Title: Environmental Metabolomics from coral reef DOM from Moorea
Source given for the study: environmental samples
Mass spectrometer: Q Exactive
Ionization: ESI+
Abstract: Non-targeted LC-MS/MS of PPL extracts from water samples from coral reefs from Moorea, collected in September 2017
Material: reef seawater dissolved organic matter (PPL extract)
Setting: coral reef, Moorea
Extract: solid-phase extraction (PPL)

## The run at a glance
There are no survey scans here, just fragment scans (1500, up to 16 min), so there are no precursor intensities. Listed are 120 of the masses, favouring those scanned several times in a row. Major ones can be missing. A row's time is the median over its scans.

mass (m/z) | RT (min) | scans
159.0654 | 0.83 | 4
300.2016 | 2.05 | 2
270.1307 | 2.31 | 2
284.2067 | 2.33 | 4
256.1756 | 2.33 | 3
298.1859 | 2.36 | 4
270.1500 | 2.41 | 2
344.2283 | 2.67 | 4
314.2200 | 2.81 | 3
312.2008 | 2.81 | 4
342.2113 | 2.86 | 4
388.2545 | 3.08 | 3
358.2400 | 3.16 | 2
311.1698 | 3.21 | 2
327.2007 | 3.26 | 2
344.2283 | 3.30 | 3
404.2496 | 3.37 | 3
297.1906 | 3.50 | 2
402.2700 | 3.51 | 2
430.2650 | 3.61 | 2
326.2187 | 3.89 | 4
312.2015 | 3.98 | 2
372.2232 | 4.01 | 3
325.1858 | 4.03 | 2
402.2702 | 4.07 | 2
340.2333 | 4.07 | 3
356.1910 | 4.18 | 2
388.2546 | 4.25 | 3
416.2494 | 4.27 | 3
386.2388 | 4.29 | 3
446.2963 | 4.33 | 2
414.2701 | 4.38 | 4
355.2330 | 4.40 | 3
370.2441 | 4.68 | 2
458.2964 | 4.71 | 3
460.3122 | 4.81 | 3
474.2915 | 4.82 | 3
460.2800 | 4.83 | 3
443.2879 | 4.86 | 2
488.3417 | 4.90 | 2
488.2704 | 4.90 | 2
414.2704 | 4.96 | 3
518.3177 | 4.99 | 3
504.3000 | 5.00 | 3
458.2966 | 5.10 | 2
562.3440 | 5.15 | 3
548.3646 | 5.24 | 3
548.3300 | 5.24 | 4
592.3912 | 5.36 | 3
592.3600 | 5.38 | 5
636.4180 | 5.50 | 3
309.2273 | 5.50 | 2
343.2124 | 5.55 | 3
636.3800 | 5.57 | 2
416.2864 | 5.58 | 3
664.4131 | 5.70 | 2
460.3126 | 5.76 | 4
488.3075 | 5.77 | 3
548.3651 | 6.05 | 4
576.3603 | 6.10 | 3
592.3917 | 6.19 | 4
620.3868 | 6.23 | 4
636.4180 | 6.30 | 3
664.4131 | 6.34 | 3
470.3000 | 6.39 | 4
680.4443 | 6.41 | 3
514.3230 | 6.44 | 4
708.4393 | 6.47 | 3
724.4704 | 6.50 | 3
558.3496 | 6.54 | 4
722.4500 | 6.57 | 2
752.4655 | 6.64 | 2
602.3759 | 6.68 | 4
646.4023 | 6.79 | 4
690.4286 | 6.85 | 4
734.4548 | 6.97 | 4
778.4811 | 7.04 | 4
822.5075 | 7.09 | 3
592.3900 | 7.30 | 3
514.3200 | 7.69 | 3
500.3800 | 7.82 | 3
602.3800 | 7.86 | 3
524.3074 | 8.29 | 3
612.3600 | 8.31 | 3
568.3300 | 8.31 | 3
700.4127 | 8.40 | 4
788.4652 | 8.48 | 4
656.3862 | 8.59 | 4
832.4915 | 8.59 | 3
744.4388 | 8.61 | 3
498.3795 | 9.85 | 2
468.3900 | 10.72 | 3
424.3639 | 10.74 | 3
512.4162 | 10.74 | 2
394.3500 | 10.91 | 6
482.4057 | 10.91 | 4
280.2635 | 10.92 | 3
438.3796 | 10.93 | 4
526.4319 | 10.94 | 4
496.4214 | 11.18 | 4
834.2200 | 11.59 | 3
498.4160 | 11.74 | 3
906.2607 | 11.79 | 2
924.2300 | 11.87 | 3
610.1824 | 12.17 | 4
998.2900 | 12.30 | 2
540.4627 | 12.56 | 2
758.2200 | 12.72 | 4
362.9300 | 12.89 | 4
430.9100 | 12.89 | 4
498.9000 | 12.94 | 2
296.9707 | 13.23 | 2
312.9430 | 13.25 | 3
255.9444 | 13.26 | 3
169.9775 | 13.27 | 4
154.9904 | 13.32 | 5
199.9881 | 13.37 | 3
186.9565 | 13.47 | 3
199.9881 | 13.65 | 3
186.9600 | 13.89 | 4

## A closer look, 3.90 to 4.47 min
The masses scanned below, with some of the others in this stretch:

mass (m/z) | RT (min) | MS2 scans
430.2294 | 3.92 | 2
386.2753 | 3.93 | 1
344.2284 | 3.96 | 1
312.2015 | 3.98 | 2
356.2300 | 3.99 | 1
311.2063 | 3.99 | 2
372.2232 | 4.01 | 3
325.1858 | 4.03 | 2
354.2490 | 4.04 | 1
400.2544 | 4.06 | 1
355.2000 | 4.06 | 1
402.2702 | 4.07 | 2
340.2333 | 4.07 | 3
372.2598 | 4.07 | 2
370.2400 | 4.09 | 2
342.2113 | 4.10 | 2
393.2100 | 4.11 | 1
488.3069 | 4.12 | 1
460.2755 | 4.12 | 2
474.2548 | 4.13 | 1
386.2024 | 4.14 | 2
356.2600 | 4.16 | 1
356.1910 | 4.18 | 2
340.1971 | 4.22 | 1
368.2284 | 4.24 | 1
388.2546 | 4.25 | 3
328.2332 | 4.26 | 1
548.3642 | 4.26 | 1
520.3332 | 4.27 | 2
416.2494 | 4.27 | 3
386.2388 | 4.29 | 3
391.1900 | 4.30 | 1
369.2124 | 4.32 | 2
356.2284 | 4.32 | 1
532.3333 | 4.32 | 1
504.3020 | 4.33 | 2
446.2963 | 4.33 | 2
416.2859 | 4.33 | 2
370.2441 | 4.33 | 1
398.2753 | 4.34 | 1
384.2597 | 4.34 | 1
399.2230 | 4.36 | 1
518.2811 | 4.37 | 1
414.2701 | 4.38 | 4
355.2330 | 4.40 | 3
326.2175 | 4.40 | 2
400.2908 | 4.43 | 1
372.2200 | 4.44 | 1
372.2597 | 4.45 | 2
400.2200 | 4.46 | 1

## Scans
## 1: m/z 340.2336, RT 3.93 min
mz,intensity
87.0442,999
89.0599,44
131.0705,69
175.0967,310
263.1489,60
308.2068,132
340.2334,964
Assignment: Ion formula C15H34NO7+; adduct and structure open. Another ion of the same compound would help confirm this. Estimated probability 0.97.
Peak assignments: 87.0442 C4H7O2+ | 89.0599 C4H9O2+ | 131.0705 C6H11O3+ | 175.0967 C8H15O4+ | 263.1489 C12H23O6+ | 308.2068 C14H30NO6+ (CH4O lost) | 340.2334 precursor

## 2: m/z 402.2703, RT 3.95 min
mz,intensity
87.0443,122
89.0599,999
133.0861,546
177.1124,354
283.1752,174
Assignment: C17H40NO9+; most likely C17H36O9 as [M+NH4]+. No structure assigned. Estimated probability 0.98. Likely class: Organooxygen compounds.
Chance of each structure for C17H36O9 [M+NH4]+: COCCOCCOCCOCCOCCOCCOCCOCCO, p=0.23 | OCCOCCOCCOCCCOCCOCCOCCOCCO (in silico), p=0.06 | OCCOCCOCCCOCCOCCOCCOCCOCCO (in silico), p=0.03 | something else, p=0.68
Peak assignments: 87.0443 C4H7O2+ | 89.0599 C4H9O2+ | 283.1752 C12H27O7+ (C5H13NO2 lost)

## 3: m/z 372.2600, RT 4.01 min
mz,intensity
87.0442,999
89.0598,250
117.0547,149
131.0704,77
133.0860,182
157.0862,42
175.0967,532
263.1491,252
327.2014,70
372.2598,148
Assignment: Ion formula probably C16H38NO8+. Estimated probability 0.60.
Chance of each structure for C16H34O8 [M+NH4]+: CCOC(COCCOCCOCCOCCOCCO)OCC (in silico), p=0.10 | something else, p=0.90
Peak assignments: 87.0442 C4H7O2+ | 89.0598 C4H9O2+ | 117.0547 C5H9O3+ | 131.0704 C6H11O3+ | 157.0862 C8H13O3+ | 175.0967 C8H15O4+ | 327.2014 C14H31O8+ (C2H7N lost) | 372.2598 precursor

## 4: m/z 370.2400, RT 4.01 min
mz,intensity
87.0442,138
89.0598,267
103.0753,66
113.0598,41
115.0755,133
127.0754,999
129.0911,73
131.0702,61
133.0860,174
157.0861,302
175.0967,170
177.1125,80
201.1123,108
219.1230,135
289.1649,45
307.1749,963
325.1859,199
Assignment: By mass alone: 157.0861 C8H13O3+, 131.0702 C6H11O3+, 129.0911 C7H13O2+, 127.0754 C7H11O2+, 115.0755 C6H11O2+, 103.0753 C5H11O2+, 89.0598 C4H9O2+, 87.0442 C4H7O2+. Possible markers: 89.0598 (polyethylene glycol unit). No formula scored well. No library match.

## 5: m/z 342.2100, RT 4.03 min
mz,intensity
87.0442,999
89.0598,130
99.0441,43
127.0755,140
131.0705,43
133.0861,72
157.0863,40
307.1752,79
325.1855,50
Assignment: Ranked ion formulas (unconfirmed): C18H32NO3S+, score 0.80. If C18H32NO3S+: peaks explained: 157.0863 C8H13O3+, 131.0705 C6H11O3+, 127.0755 C7H11O2+, 99.0441 C5H7O2+, 87.0442 C4H7O2+. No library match.

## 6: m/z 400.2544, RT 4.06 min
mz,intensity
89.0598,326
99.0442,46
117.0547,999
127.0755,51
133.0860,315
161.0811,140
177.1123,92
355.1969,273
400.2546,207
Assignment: C17H38NO9+; most likely C17H34O9 as [M+NH4]+. No structure assigned. Estimated probability 0.87. Likely class: Carboxylic acids and derivatives.
Chance of each structure for C17H34O9 [M+NH4]+: CCOCCOCCOCCOCCOCCOCCOCC(=O)OC, p=0.50 | CCOC(=O)CCOCCOCCOCCOCCOCCOCCO, p=0.14 | something else, p=0.36
Peak assignments: 89.0598 C4H9O2+ | 99.0442 C5H7O2+ | 117.0547 C5H9O3+ | 127.0755 C7H11O2+ | 161.0811 C7H13O4+ | 355.1969 C15H31O9+ (C2H7N lost) | 400.2546 precursor

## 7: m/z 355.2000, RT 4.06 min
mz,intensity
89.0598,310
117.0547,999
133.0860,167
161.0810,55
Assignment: By mass alone: 161.0810 C7H13O4+, 117.0547 C5H9O3+, 89.0598 C4H9O2+. Possible markers: 89.0598 (polyethylene glycol unit). No formula scored well. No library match.

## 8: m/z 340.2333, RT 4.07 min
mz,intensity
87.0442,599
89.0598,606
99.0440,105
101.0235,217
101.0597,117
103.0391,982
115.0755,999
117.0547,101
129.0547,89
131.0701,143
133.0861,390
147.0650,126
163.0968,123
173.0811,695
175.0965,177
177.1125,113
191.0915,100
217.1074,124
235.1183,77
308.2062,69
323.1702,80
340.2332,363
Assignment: Ion formula probably C15H34NO7+. Estimated probability 0.54.
Peak assignments: 87.0442 C4H7O2+ | 89.0598 C4H9O2+ | 99.0440 C5H7O2+ | 101.0235 C4H5O3+ | 101.0597 C5H9O2+ | 103.0391 C4H7O3+ | 115.0755 C6H11O2+ | 117.0547 C5H9O3+ | 129.0547 C6H9O3+ | 131.0701 C6H11O3+ | 147.0650 C6H11O4+ | 163.0968 C7H15O4+ (C8H19NO3 lost) | 173.0811 C8H13O4+ | 175.0965 C8H15O4+ | 308.2062 C14H30NO6+ (CH4O lost) | 340.2332 precursor

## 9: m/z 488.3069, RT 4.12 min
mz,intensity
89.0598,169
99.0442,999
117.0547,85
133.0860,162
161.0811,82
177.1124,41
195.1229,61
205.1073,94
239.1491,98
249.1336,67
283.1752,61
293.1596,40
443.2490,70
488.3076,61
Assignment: Ion formula probably C21H46NO11+. Another ion of the same compound would help confirm this. Estimated probability 0.73.
Peak assignments: 89.0598 C4H9O2+ | 99.0442 C5H7O2+ | 117.0547 C5H9O3+ | 161.0811 C7H13O4+ | 195.1229 C8H19O5+ | 205.1073 C9H17O5+ | 239.1491 C10H23O6+ | 249.1336 C11H21O6+ | 283.1752 C12H27O7+ | 443.2490 C19H39O11+ (C2H7N lost) | 488.3076 precursor

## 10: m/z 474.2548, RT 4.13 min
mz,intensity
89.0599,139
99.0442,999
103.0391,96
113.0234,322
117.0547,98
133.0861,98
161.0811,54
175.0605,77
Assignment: C19H40NO12+; most likely C19H36O12 as [M+NH4]+. No structure assigned. Estimated probability 0.88.
Peak assignments: 89.0599 C4H9O2+ | 99.0442 C5H7O2+ | 103.0391 C4H7O3+ | 113.0234 C5H5O3+ | 117.0547 C5H9O3+ | 161.0811 C7H13O4+ | 175.0605 C7H11O5+

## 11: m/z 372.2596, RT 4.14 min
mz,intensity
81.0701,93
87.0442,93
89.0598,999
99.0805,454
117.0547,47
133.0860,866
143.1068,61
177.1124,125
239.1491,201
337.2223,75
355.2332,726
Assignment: C16H38NO8+; most likely C16H34O8 as [M+NH4]+. No structure assigned. Estimated probability 0.95.
Peak assignments: 81.0701 C6H9+ | 87.0442 C4H7O2+ | 89.0598 C4H9O2+ | 99.0805 C6H11O+ | 117.0547 C5H9O3+ | 143.1068 C8H15O2+ | 239.1491 C10H23O6+ (C6H15NO2 lost) | 337.2223 C16H33O7+ (H2O + NH3 lost) | 355.2332 C16H35O8+ (NH3 lost)

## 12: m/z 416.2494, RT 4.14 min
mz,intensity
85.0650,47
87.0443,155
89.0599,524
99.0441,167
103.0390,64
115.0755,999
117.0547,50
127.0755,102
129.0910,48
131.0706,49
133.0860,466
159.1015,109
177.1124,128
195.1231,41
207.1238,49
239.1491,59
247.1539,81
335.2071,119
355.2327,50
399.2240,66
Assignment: Ion formula probably C17H38NO10+. Estimated probability 0.54.
Chance of each structure for C17H34O10 [M+NH4]+: O=C(O)CCOCCOCCOCCOCCOCCOCCOCCO, p=0.38 | something else, p=0.62
Peak assignments: 85.0650 C5H9O+ | 87.0443 C4H7O2+ | 89.0599 C4H9O2+ | 99.0441 C5H7O2+ | 103.0390 C4H7O3+ | 115.0755 C6H11O2+ | 117.0547 C5H9O3+ | 127.0755 C7H11O2+ | 129.0910 C7H13O2+ | 131.0706 C6H11O3+ | 159.1015 C8H15O3+ | 195.1231 C8H19O5+ | 207.1238 C9H19O5+ | 239.1491 C10H23O6+ (C7H15NO4 lost) | 335.2071 C16H31O7+ | 355.2327 C16H35O8+ (CH3NO2 lost) | 399.2240 C17H35O10+ (NH3 lost)

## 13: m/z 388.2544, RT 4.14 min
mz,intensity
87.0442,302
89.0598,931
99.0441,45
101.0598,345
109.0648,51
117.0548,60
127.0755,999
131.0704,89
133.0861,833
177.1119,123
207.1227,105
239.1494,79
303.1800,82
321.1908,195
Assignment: Likely Octaethylene glycol, OCCOCCOCCOCCOCCOCCOCCOCCO (C16H34O9, [M+NH4]+). Estimated probability 0.83. Likely class: Organooxygen compounds.
Chance of each structure for C16H34O9 [M+NH4]+: Octaethylene glycol, OCCOCCOCCOCCOCCOCCOCCOCCO, p=0.83 | something else, p=0.17
Peak assignments: 87.0442 C4H7O2+ | 89.0598 C4H9O2+ (*CCOCCO) | 99.0441 C5H7O2+ | 101.0598 C5H9O2+ | 109.0648 C7H9O+ | 117.0548 C5H9O3+ | 127.0755 C7H11O2+ | 131.0704 C6H11O3+ | 207.1227 C9H19O5+ (*COCCOCCOCCOCCO) | 239.1494 C10H23O6+ (*OCCOCCOCCOCCOCCO) | 303.1800 C15H27O6+ | 321.1908 C15H29O7+

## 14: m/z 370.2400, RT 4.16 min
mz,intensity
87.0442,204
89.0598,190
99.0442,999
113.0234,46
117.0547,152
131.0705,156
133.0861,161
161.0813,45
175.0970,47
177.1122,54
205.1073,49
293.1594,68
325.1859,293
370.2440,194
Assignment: By mass alone: 131.0705 C6H11O3+, 117.0547 C5H9O3+, 99.0442 C5H7O2+, 89.0598 C4H9O2+, 87.0442 C4H7O2+. Possible markers: 89.0598 (polyethylene glycol unit). No formula scored well. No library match.

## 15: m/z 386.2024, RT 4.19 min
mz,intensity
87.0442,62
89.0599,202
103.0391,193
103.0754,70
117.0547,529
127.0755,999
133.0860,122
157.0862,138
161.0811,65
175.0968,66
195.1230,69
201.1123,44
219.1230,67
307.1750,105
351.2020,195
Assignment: Ion formula probably C15H32NO10+. Estimated probability 0.64.
Peak assignments: 87.0442 C4H7O2+ | 89.0599 C4H9O2+ | 103.0391 C4H7O3+ | 103.0754 C5H11O2+ | 117.0547 C5H9O3+ | 127.0755 C7H11O2+ | 157.0862 C8H13O3+ | 161.0811 C7H13O4+ | 175.0968 C8H15O4+ | 195.1230 C8H19O5+ (C7H13NO5 lost) | 201.1123 C10H17O4+ | 219.1230 C10H19O5+ (C5H13NO5 lost) | 307.1750 C14H27O7+ (CH5NO3 lost)

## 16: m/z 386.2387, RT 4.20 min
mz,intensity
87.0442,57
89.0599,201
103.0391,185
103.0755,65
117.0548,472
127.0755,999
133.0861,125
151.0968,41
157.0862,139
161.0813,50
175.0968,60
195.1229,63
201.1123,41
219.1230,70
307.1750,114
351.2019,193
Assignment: C16H36NO9+; most likely C16H32O9 as [M+NH4]+. No structure assigned. Estimated probability 0.97.
Peak assignments: 87.0442 C4H7O2+ | 89.0599 C4H9O2+ | 103.0391 C4H7O3+ | 103.0755 C5H11O2+ | 117.0548 C5H9O3+ | 127.0755 C7H11O2+ | 151.0968 C6H15O4+ | 157.0862 C8H13O3+ | 161.0813 C7H13O4+ | 175.0968 C8H15O4+ | 195.1229 C8H19O5+ (C8H17NO4 lost) | 201.1123 C10H17O4+ | 307.1750 C14H27O7+ | 351.2019 C16H31O8+ (H2O + NH3 lost)

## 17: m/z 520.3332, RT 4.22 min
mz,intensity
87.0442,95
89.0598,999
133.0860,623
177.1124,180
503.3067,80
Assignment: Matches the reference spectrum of undecaethylene glycol. Formula C22H46O12, ion [M+NH4]+, structure C(COCCOCCOCCO)OCCOCCOCCOCCOCCOCCOCCO. (Organic oxygen compounds / Organooxygen compounds).
Peak assignments: 87.0442 C4H7O2+ | 89.0598 C4H9O2+ (*CCOCCO) | 503.3067 C22H47O12+ (NH3 lost)

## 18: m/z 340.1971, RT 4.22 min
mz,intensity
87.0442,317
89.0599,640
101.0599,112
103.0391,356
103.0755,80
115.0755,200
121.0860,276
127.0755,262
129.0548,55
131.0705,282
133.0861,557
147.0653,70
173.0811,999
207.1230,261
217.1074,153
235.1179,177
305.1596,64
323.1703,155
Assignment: C14H30NO8+; most likely C14H26O8 as [M+NH4]+. No structure assigned. Estimated probability 0.99.
Peak assignments: 87.0442 C4H7O2+ | 89.0599 C4H9O2+ | 101.0599 C5H9O2+ | 103.0391 C4H7O3+ | 103.0755 C5H11O2+ | 115.0755 C6H11O2+ | 121.0860 C5H13O3+ | 127.0755 C7H11O2+ | 129.0548 C6H9O3+ | 131.0705 C6H11O3+ | 147.0653 C6H11O4+ (C8H19NO4 lost) | 173.0811 C8H13O4+ | 207.1230 C9H19O5+ (C5H11NO3 lost) | 235.1179 C10H19O6+ (C4H11NO2 lost) | 305.1596 C14H25O7+ (H2O + NH3 lost) | 323.1703 C14H27O8+ (NH3 lost)

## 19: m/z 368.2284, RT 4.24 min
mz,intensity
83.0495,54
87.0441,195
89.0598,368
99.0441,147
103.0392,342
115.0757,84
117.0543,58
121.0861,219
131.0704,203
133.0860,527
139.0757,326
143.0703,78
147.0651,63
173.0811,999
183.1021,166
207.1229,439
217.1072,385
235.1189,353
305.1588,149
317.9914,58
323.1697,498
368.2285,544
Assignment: Ion formula probably C16H34NO8+. Estimated probability 0.57.
Peak assignments: 83.0495 C5H7O+ | 87.0441 C4H7O2+ | 89.0598 C4H9O2+ | 99.0441 C5H7O2+ | 103.0392 C4H7O3+ | 115.0757 C6H11O2+ | 117.0543 C5H9O3+ | 121.0861 C5H13O3+ | 131.0704 C6H11O3+ | 139.0757 C8H11O2+ | 143.0703 C7H11O3+ | 147.0651 C6H11O4+ | 173.0811 C8H13O4+ | 183.1021 C10H15O3+ | 207.1229 C9H19O5+ (C7H15NO3 lost) | 235.1189 C10H19O6+ (C6H15NO2 lost) | 323.1697 C14H27O8+ (C2H7N lost) | 368.2285 precursor

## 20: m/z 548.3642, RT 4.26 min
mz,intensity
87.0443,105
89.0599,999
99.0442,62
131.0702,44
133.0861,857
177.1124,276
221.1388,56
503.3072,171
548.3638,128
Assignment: C24H54NO12+; most likely C24H50O12 as [M+NH4]+. No structure assigned. Estimated probability 0.94. Likely class: Organooxygen compounds.
Chance of each structure for C24H50O12 [M+NH4]+: CCOCCOCCOCCOCCOCCOCCOCCOCCOCCOCCOCCO (in silico), p=0.13 | something else, p=0.87
Peak assignments: 87.0443 C4H7O2+ | 89.0599 C4H9O2+ | 99.0442 C5H7O2+ | 131.0702 C6H11O3+ | 221.1388 C10H21O5+ | 503.3072 C22H47O12+ (C2H7N lost) | 548.3638 precursor

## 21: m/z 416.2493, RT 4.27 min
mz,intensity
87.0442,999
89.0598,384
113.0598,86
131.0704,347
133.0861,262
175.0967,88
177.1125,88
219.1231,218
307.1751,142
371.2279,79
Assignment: C17H38NO10+; most likely C17H34O10 as [M+NH4]+. No structure assigned. Estimated probability 0.74.
Chance of each structure for C17H34O10 [M+NH4]+: O=C(O)CCOCCOCCOCCOCCOCCOCCOCCO, p=0.13 | COC(=O)COCCOCCOCCOCCOCCOCCOCCO, p=0.04 | something else, p=0.83
Peak assignments: 87.0442 C4H7O2+ | 89.0598 C4H9O2+ | 113.0598 C6H9O2+ | 131.0704 C6H11O3+ | 175.0967 C8H15O4+ | 219.1231 C10H19O5+ | 307.1751 C14H27O7+ | 371.2279 C16H35O9+ (CH3NO lost)

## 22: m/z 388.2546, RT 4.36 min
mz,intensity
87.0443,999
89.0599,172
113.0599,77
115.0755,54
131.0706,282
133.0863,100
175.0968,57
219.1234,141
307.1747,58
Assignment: [M+NH4]+ of C16H34O9; best candidate, uncertain: Octaethylene glycol, OCCOCCOCCOCCOCCOCCOCCOCCO. Estimated probability 0.59. Likely class: Organooxygen compounds.
Chance of each structure for C16H34O9 [M+NH4]+: Octaethylene glycol, OCCOCCOCCOCCOCCOCCOCCOCCO, p=0.59 | something else, p=0.41
Peak assignments: 87.0443 C4H7O2+ | 89.0599 C4H9O2+ | 113.0599 C6H9O2+ | 115.0755 C6H11O2+ | 131.0706 C6H11O3+ | 175.0968 C8H15O4+ | 307.1747 C14H27O7+

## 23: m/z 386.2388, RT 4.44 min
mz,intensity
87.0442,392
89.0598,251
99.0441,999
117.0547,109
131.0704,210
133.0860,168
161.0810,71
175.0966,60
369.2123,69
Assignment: C16H36NO9+; most likely C16H32O9 as [M+NH4]+. No structure assigned. Estimated probability 1.00.
Chance of each structure for C16H32O9 [M+NH4]+: COC(=O)CCOCCOCCOCCOCCOCCOCCO, p=0.27 | something else, p=0.73
Peak assignments: 87.0442 C4H7O2+ | 89.0598 C4H9O2+ | 99.0441 C5H7O2+ | 117.0547 C5H9O3+ | 131.0704 C6H11O3+ | 161.0810 C7H13O4+ | 175.0966 C8H15O4+ | 369.2123 C16H33O9+ (NH3 lost)

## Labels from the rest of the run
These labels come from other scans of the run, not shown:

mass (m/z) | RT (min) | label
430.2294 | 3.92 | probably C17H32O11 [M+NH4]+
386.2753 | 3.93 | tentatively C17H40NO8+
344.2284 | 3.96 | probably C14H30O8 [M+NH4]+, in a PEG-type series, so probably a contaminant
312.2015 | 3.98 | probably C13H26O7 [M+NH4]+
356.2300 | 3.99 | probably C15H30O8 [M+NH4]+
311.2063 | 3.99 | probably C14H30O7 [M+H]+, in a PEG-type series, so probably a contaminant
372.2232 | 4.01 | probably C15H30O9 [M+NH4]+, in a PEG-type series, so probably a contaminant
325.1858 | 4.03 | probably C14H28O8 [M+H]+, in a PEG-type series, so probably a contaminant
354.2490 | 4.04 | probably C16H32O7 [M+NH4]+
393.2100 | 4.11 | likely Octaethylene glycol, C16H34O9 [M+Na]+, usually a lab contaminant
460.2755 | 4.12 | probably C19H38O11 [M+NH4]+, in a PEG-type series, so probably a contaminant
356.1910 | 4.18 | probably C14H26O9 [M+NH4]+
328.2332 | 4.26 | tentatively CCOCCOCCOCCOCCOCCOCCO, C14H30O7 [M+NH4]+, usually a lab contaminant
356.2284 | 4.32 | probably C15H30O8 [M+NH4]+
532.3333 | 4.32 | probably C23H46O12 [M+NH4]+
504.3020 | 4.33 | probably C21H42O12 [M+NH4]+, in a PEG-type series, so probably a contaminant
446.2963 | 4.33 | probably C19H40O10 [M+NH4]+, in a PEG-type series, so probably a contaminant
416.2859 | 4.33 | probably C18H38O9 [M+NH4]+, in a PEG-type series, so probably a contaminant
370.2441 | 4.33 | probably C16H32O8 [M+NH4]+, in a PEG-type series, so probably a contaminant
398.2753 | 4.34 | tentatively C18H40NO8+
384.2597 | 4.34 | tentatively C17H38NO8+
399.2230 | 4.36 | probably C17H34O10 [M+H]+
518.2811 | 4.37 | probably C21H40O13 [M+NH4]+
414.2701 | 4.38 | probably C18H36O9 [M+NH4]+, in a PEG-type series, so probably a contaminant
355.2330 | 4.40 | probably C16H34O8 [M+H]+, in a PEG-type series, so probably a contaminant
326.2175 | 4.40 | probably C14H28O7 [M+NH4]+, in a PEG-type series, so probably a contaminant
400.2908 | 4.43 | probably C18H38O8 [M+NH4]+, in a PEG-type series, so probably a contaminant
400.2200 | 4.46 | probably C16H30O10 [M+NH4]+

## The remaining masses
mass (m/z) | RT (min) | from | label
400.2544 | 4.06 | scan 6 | probably C17H34O9 [M+NH4]+
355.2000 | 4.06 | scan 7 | unassigned
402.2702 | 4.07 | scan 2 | probably C17H36O9 [M+NH4]+, in a PEG-type series, so probably a contaminant
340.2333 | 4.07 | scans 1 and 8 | probably C15H34NO7+
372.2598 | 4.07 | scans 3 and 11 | probably C16H34O8 [M+NH4]+, in a PEG-type series, so probably a contaminant
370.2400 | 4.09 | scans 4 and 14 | unassigned
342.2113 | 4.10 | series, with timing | probably [M+NH4]+ of the molecule that gives 325.1858 (C14H28O8), in a PEG-type series, so probably a contaminant
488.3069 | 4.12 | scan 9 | tentatively C21H46NO11+
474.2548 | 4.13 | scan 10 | probably C19H36O12 [M+NH4]+
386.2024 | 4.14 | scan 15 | tentatively C15H32NO10+
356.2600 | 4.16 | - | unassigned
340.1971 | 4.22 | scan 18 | probably C14H26O8 [M+NH4]+, in a PEG-type series, so probably a contaminant
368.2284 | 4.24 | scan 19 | tentatively C16H34NO8+
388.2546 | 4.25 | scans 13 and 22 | likely Octaethylene glycol, C16H34O9 [M+NH4]+, usually a lab contaminant
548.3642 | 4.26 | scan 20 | probably C24H50O12 [M+NH4]+
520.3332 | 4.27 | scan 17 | putatively undecaethylene glycol, C22H46O12 [M+NH4]+, usually a lab contaminant
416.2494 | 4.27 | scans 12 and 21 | probably C17H34O10 [M+NH4]+, in a PEG-type series, so probably a contaminant
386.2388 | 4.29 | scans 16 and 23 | probably C16H32O9 [M+NH4]+, in a PEG-type series, so probably a contaminant
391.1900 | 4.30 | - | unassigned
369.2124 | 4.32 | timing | probably [M+H]+ of the molecule that gives 386.2388 (C16H32O9), in a PEG-type series, so probably a contaminant
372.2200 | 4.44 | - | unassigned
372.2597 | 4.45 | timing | probably [M+NH4]+ of the molecule that gives 355.2330 (C16H34O8), in a PEG-type series, so probably a contaminant

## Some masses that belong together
- At 4.03 min, 2 masses probably come from one molecule, C14H28O8, in a PEG-type series, so probably a contaminant: 325.1858 [M+H]+ and 342.2113 [M+NH4]+.
- At 4.29 min, 2 masses probably come from one molecule, C16H32O9, in a PEG-type series, so probably a contaminant: 386.2388 [M+NH4]+ and 369.2124 [M+H]+.
- At 4.40 min, 2 masses probably come from one molecule, C16H34O8, in a PEG-type series, so probably a contaminant: 355.2330 [M+H]+ and 372.2597 [M+NH4]+.